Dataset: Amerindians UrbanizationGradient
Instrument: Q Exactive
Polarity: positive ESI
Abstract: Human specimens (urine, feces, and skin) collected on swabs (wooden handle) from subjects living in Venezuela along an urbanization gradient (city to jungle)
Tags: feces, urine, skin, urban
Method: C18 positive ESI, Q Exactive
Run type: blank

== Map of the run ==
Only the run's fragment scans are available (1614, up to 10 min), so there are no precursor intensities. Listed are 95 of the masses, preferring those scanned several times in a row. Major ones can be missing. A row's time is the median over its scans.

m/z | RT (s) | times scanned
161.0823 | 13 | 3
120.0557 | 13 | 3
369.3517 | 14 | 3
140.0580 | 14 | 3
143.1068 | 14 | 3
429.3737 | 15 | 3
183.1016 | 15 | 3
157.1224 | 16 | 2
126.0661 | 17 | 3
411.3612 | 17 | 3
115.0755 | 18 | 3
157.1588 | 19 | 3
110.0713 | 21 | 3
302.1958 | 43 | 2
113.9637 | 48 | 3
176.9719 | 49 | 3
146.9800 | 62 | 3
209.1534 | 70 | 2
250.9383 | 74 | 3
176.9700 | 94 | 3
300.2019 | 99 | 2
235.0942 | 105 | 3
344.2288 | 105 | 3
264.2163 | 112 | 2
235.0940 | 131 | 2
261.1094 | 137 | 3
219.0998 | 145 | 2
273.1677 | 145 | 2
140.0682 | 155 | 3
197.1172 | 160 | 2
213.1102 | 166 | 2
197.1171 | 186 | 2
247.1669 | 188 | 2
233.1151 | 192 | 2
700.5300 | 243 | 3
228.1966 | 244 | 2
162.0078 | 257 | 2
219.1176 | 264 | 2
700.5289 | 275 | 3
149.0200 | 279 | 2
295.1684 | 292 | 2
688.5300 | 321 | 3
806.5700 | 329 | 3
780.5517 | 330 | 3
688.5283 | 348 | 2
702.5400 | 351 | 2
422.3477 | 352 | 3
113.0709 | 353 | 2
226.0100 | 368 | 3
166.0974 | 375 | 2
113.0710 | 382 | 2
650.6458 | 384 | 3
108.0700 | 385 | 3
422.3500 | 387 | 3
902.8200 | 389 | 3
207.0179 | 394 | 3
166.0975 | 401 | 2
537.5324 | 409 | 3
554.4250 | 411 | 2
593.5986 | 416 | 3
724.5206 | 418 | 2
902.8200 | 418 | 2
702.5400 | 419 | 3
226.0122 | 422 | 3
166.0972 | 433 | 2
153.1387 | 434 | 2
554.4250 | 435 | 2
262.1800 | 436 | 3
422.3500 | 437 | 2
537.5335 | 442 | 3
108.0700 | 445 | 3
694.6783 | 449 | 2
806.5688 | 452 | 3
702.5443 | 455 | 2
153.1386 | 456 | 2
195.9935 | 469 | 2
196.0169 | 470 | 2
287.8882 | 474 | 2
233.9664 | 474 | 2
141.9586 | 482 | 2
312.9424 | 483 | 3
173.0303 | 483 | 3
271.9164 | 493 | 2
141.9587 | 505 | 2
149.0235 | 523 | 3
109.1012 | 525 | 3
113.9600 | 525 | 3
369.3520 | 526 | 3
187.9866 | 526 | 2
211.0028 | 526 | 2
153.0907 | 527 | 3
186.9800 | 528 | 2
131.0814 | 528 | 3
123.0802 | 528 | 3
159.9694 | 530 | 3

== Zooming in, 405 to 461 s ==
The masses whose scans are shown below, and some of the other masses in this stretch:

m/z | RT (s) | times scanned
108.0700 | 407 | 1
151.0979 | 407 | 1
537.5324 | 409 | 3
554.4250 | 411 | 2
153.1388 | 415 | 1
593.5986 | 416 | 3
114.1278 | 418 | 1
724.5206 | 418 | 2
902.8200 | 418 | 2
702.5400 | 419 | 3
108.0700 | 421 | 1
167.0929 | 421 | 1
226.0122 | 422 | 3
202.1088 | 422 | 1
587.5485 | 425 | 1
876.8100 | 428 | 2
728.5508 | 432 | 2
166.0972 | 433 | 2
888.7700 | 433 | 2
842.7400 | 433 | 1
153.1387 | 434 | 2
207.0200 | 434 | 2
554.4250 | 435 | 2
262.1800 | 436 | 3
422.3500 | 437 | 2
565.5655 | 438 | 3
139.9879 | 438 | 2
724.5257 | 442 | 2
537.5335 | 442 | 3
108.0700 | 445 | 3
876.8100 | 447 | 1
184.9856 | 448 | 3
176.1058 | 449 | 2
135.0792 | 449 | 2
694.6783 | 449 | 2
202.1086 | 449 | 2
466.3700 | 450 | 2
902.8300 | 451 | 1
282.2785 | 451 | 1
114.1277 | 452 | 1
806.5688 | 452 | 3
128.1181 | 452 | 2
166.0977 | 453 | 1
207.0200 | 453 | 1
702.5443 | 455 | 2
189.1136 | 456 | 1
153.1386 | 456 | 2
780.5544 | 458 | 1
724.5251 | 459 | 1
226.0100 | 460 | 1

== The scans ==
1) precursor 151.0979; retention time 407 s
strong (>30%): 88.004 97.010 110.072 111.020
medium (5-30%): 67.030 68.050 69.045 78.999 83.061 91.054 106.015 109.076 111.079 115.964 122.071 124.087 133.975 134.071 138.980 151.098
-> Composition C7H11N4+; not identified further. This scan alone may not settle the call. Some main peaks are unassigned, so the spectrum may be mixed.

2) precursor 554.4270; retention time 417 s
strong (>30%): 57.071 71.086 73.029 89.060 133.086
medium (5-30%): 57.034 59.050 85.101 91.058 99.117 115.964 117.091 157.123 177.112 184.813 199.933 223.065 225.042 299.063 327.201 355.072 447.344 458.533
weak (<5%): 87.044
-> Likely formula C28H56O9 ([M+NH4]+, ion C28H60NO9+). This scan alone may not settle the call. (p = 0.88).
Peak formulas, by exact mass: m/z 57.034 C3H5O+; m/z 57.071 C4H9+; m/z 59.050 C3H7O+; m/z 71.086 C5H11+; m/z 73.029 C3H5O2+; m/z 85.101 C6H13+; m/z 87.044 C4H7O2+; m/z 89.060 C4H9O2+; m/z 99.117 C7H15+; m/z 117.091 C6H13O2+; m/z 133.086 C6H13O3+; m/z 157.123 C9H17O2+; m/z 177.112 C8H17O4+; m/z 327.201 C14H31O8+
Possible structures for C28H56O9 [M+NH4]+ (probability): CCCCCCCCCCCCCC(=O)OCCOCCOCCOCCOCCOCCOCCO 21%; none of these 79%

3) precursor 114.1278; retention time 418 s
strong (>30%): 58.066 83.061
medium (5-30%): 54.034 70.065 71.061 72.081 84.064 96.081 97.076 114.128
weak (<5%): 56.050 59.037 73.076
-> Likely formula C7H15N ([M+H]+, ion C7H16N+).

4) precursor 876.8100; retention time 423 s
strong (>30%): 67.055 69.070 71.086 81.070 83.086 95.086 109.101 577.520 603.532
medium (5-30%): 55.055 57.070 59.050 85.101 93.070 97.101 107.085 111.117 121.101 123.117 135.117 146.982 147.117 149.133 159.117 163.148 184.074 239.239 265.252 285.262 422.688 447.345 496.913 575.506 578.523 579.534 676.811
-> Low-mass fragments fit 163.148 C12H19+, 159.117 C12H15+, 149.133 C11H17+, 147.117 C11H15+, 135.117 C10H15+, 123.117 C9H15+, 121.101 C9H13+, 111.117 C8H15+, 109.101 C8H13+, 107.085 C8H11+, 97.101 C7H13+, 95.086 C7H11+, 93.070 C7H9+, 85.101 C6H13+, 83.086 C6H11+, 81.070 C6H9+, 71.086 C5H11+, 69.070 C5H9+, 67.055 C5H7+, 59.050 C3H7O+, 57.070 C4H9+, 55.055 C4H7+.

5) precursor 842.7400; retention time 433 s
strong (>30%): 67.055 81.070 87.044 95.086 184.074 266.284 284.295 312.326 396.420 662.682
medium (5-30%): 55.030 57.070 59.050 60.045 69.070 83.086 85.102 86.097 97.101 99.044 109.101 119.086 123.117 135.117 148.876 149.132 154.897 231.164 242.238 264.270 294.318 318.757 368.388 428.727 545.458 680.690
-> Mass differences fit C6H10O5 to 680.690. Low-mass fragments fit 149.132 C11H17+, 135.117 C10H15+, 123.117 C9H15+, 119.086 C9H11+, 109.101 C8H13+, 99.044 C5H7O2+, 97.101 C7H13+, 95.086 C7H11+, 87.044 C4H7O2+, 86.097 C5H12N+, 85.102 C6H13+, 83.086 C6H11+, 81.070 C6H9+, 69.070 C5H9+, 67.055 C5H7+, 60.045 C2H6NO+, 59.050 C3H7O+, 57.070 C4H9+.

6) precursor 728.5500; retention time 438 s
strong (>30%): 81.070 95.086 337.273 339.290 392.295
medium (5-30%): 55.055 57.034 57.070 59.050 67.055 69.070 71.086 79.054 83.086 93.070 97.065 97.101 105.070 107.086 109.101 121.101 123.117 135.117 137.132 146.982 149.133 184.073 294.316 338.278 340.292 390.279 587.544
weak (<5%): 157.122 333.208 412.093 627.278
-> Low-mass fragments fit 149.133 C11H17+, 137.132 C10H17+, 135.117 C10H15+, 123.117 C9H15+, 121.101 C9H13+, 109.101 C8H13+, 107.086 C8H11+, 105.070 C8H9+, 97.101 C7H13+, 97.065 C6H9O+, 95.086 C7H11+, 93.070 C7H9+, 83.086 C6H11+, 81.070 C6H9+, 79.054 C6H7+, 71.086 C5H11+, 69.070 C5H9+, 67.055 C5H7+, 59.050 C3H7O+, 57.070 C4H9+, 57.034 C3H5O+, 55.055 C4H7+.

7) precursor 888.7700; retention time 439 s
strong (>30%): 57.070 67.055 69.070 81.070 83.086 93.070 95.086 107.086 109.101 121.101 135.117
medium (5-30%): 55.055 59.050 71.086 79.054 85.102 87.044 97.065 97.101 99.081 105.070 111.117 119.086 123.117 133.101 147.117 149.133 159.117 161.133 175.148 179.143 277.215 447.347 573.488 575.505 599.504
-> Likely formula C55H98O7 ([M+NH4]+, ion C55H102NO7+). (p = 0.83).
Peak formulas, by exact mass: m/z 55.055 C4H7+; m/z 57.070 C4H9+; m/z 59.050 C3H7O+; m/z 67.055 C5H7+; m/z 69.070 C5H9+; m/z 71.086 C5H11+; m/z 79.054 C6H7+; m/z 81.070 C6H9+; m/z 83.086 C6H11+; m/z 85.102 C6H13+; m/z 87.044 C4H7O2+; m/z 93.070 C7H9+; m/z 95.086 C7H11+; m/z 97.065 C6H9O+; m/z 97.101 C7H13+; m/z 99.081 C6H11O+; m/z 105.070 C8H9+; m/z 107.086 C8H11+; m/z 109.101 C8H13+; m/z 111.117 C8H15+; m/z 119.086 C9H11+; m/z 121.101 C9H13+; m/z 123.117 C9H15+; m/z 133.101 C10H13+; m/z 135.117 C10H15+; m/z 147.117 C11H15+; m/z 149.133 C11H17+; m/z 159.117 C12H15+; m/z 161.133 C12H17+; m/z 175.148 C13H19+; m/z 179.143 C12H19O+; m/z 277.215 C18H29O2+; m/z 447.347 C28H47O4+; m/z 573.488 C37H65O4+; m/z 575.505 C37H67O4+; m/z 599.504 C39H67O4+

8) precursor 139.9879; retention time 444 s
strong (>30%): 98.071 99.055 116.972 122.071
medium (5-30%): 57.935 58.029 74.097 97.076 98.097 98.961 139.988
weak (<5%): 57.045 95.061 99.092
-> Likely inorganic or metal-containing ion. This scan alone may not settle the call. (p = 0.78)

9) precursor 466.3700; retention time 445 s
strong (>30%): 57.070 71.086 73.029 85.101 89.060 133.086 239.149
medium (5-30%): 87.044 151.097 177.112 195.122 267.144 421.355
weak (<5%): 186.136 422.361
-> Low-mass fragments fit 133.086 C6H13O3+, 89.060 C4H9O2+, 87.044 C4H7O2+, 85.101 C6H13+, 73.029 C3H5O2+, 71.086 C5H11+, 57.070 C4H9+. Possible markers: 133.086 (polyethylene glycol unit), 89.060 (polyethylene glycol unit).

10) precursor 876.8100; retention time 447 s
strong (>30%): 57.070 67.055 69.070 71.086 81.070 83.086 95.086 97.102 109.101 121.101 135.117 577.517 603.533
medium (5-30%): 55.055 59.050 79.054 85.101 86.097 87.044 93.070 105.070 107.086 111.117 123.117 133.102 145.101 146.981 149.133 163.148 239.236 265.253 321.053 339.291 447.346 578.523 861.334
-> Low-mass fragments fit 163.148 C12H19+, 149.133 C11H17+, 135.117 C10H15+, 123.117 C9H15+, 121.101 C9H13+, 111.117 C8H15+, 109.101 C8H13+, 107.086 C8H11+, 105.070 C8H9+, 97.102 C7H13+, 95.086 C7H11+, 93.070 C7H9+, 87.044 C4H7O2+, 86.097 C5H12N+, 85.101 C6H13+, 83.086 C6H11+, 81.070 C6H9+, 79.054 C6H7+, 71.086 C5H11+, 69.070 C5H9+, 67.055 C5H7+, 59.050 C3H7O+, 57.070 C4H9+, 55.055 C4H7+.

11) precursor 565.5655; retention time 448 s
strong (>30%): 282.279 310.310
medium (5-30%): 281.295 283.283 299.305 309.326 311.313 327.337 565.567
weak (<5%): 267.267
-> [M+H]+ of C36H72N2O2; probably N-[2-(hexadecanoylamino)ethyl]octadecanamide, CCCCCCCCCCCCCCCCCC(=O)NCCNC(=O)CCCCCCCCCCCCCCC or a near isomer. (p = 0.73). Likely class: Fatty Acyls.
Peak formulas, by exact mass: m/z 281.295 C18H37N2+; m/z 282.279 C18H36NO+; m/z 299.305 C18H39N2O+; m/z 309.326 C20H41N2+; m/z 310.310 C20H40NO+; m/z 327.337 C20H43N2O+; m/z 565.567 C36H73N2O2+ (precursor)

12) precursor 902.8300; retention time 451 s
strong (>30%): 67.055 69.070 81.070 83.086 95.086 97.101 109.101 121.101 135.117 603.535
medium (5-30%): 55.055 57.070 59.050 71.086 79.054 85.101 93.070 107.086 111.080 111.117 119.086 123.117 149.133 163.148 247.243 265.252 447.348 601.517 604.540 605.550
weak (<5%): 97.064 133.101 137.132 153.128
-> Low-mass fragments fit 163.148 C12H19+, 149.133 C11H17+, 135.117 C10H15+, 123.117 C9H15+, 121.101 C9H13+, 119.086 C9H11+, 111.117 C8H15+, 111.080 C7H11O+, 109.101 C8H13+, 107.086 C8H11+, 97.101 C7H13+, 95.086 C7H11+, 93.070 C7H9+, 85.101 C6H13+, 83.086 C6H11+, 81.070 C6H9+, 79.054 C6H7+, 71.086 C5H11+, 69.070 C5H9+, 67.055 C5H7+, 59.050 C3H7O+, 57.070 C4H9+, 55.055 C4H7+.

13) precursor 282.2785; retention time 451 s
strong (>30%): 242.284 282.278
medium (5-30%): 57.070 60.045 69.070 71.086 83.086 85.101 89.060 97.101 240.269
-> Ion formula probably C18H36NO+. May be an in-source fragment. (p = 0.61).
Peak formulas, by exact mass: m/z 57.070 C4H9+; m/z 60.045 C2H6NO+; m/z 69.070 C5H9+; m/z 71.086 C5H11+; m/z 83.086 C6H11+; m/z 85.101 C6H13+; m/z 97.101 C7H13+; m/z 240.269 C16H34N+ (C2H2O lost); m/z 282.278 C18H36NO+ (precursor)

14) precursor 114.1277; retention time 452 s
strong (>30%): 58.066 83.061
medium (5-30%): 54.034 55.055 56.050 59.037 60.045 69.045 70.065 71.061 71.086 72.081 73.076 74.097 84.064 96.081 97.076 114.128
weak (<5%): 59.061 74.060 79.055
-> Likely formula C7H15N ([M+H]+, ion C7H16N+).

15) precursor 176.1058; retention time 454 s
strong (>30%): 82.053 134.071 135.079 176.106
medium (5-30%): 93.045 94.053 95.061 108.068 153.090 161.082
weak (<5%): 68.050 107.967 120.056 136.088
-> Low-mass fragments fit 161.082 C8H9N4+, 134.071 C7H8N3+.

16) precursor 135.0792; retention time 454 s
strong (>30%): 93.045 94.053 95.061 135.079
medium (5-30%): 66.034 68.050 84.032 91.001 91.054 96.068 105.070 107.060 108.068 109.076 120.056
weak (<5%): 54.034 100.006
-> Mass differences fit HCN to 108.068. Low-mass fragments fit 120.056 C6H6N3+, 107.060 C6H7N2+, 105.070 C8H9+, 95.061 C5H7N2+, 93.045 C5H5N2+, 91.054 C7H7+, 68.050 C4H6N+, 66.034 C4H4N+.

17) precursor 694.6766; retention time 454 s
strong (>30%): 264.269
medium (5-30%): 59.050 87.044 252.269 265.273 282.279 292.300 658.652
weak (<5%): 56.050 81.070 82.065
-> Low-mass fragments fit 87.044 C4H7O2+, 59.050 C3H7O+.

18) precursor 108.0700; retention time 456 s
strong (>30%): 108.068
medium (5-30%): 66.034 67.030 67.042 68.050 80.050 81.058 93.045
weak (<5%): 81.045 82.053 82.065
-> Low-mass fragments fit 93.045 C5H5N2+, 81.045 C4H5N2+, 80.050 C5H6N+, 68.050 C4H6N+, 67.030 C3H3N2+, 66.034 C4H4N+.

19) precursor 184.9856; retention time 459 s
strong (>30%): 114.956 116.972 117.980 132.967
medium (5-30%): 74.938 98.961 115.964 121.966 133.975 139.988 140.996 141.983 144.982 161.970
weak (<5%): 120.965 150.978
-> Likely inorganic or metal-containing ion. (p = 0.80)

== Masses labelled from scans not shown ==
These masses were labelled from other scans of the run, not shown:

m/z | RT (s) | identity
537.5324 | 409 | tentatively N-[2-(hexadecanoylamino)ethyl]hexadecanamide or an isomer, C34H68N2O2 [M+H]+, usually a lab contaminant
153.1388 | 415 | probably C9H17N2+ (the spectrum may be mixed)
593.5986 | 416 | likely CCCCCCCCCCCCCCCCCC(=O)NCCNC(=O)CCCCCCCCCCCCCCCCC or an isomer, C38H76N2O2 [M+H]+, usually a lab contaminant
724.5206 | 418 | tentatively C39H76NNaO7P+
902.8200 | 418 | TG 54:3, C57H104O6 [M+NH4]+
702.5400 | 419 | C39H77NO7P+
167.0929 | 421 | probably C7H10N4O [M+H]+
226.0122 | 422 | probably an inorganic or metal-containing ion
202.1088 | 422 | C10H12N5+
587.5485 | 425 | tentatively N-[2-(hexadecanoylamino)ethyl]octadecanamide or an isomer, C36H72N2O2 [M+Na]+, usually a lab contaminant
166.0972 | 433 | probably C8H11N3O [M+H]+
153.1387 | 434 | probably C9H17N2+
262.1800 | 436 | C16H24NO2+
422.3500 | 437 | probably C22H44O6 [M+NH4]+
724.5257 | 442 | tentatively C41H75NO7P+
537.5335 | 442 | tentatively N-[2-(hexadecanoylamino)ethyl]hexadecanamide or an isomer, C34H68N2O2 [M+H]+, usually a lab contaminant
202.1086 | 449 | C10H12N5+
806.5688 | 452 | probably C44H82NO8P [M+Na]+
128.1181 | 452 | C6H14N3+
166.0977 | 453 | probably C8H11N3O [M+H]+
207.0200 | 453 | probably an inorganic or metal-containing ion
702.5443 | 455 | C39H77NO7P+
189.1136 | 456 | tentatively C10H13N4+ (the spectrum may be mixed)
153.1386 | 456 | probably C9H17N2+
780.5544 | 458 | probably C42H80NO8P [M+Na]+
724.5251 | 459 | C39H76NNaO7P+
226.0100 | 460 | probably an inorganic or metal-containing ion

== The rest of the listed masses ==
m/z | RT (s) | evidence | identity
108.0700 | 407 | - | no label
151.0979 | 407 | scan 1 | probably C7H11N4+ (the spectrum may be mixed)
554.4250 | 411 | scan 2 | probably C28H56O9 [M+NH4]+
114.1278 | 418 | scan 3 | probably C7H15N [M+H]+
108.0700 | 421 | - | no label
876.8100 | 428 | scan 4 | no label
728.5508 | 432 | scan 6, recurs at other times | no label (perhaps background, or a peak's tail)
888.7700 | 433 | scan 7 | probably C55H98O7 [M+NH4]+
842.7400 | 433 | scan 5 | no label
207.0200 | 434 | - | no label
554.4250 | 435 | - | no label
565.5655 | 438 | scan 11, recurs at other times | likely N-[2-(hexadecanoylamino)ethyl]octadecanamide or an isomer, C36H72N2O2 [M+H]+, usually a lab contaminant (perhaps background, or a peak's tail)
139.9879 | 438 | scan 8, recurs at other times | probably an inorganic or metal-containing ion (perhaps background, or a peak's tail)
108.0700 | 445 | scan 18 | no label
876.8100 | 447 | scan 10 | no label
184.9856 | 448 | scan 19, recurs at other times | probably an inorganic or metal-containing ion (perhaps background, or a peak's tail)
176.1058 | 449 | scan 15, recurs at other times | no label (perhaps background, or a peak's tail)
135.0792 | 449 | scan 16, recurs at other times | no label (perhaps background, or a peak's tail)
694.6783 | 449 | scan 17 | no label
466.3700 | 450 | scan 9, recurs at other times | no label (perhaps background, or a peak's tail)
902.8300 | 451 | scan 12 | no label
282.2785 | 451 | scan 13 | tentatively C18H36NO+
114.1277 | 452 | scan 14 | probably C7H15N [M+H]+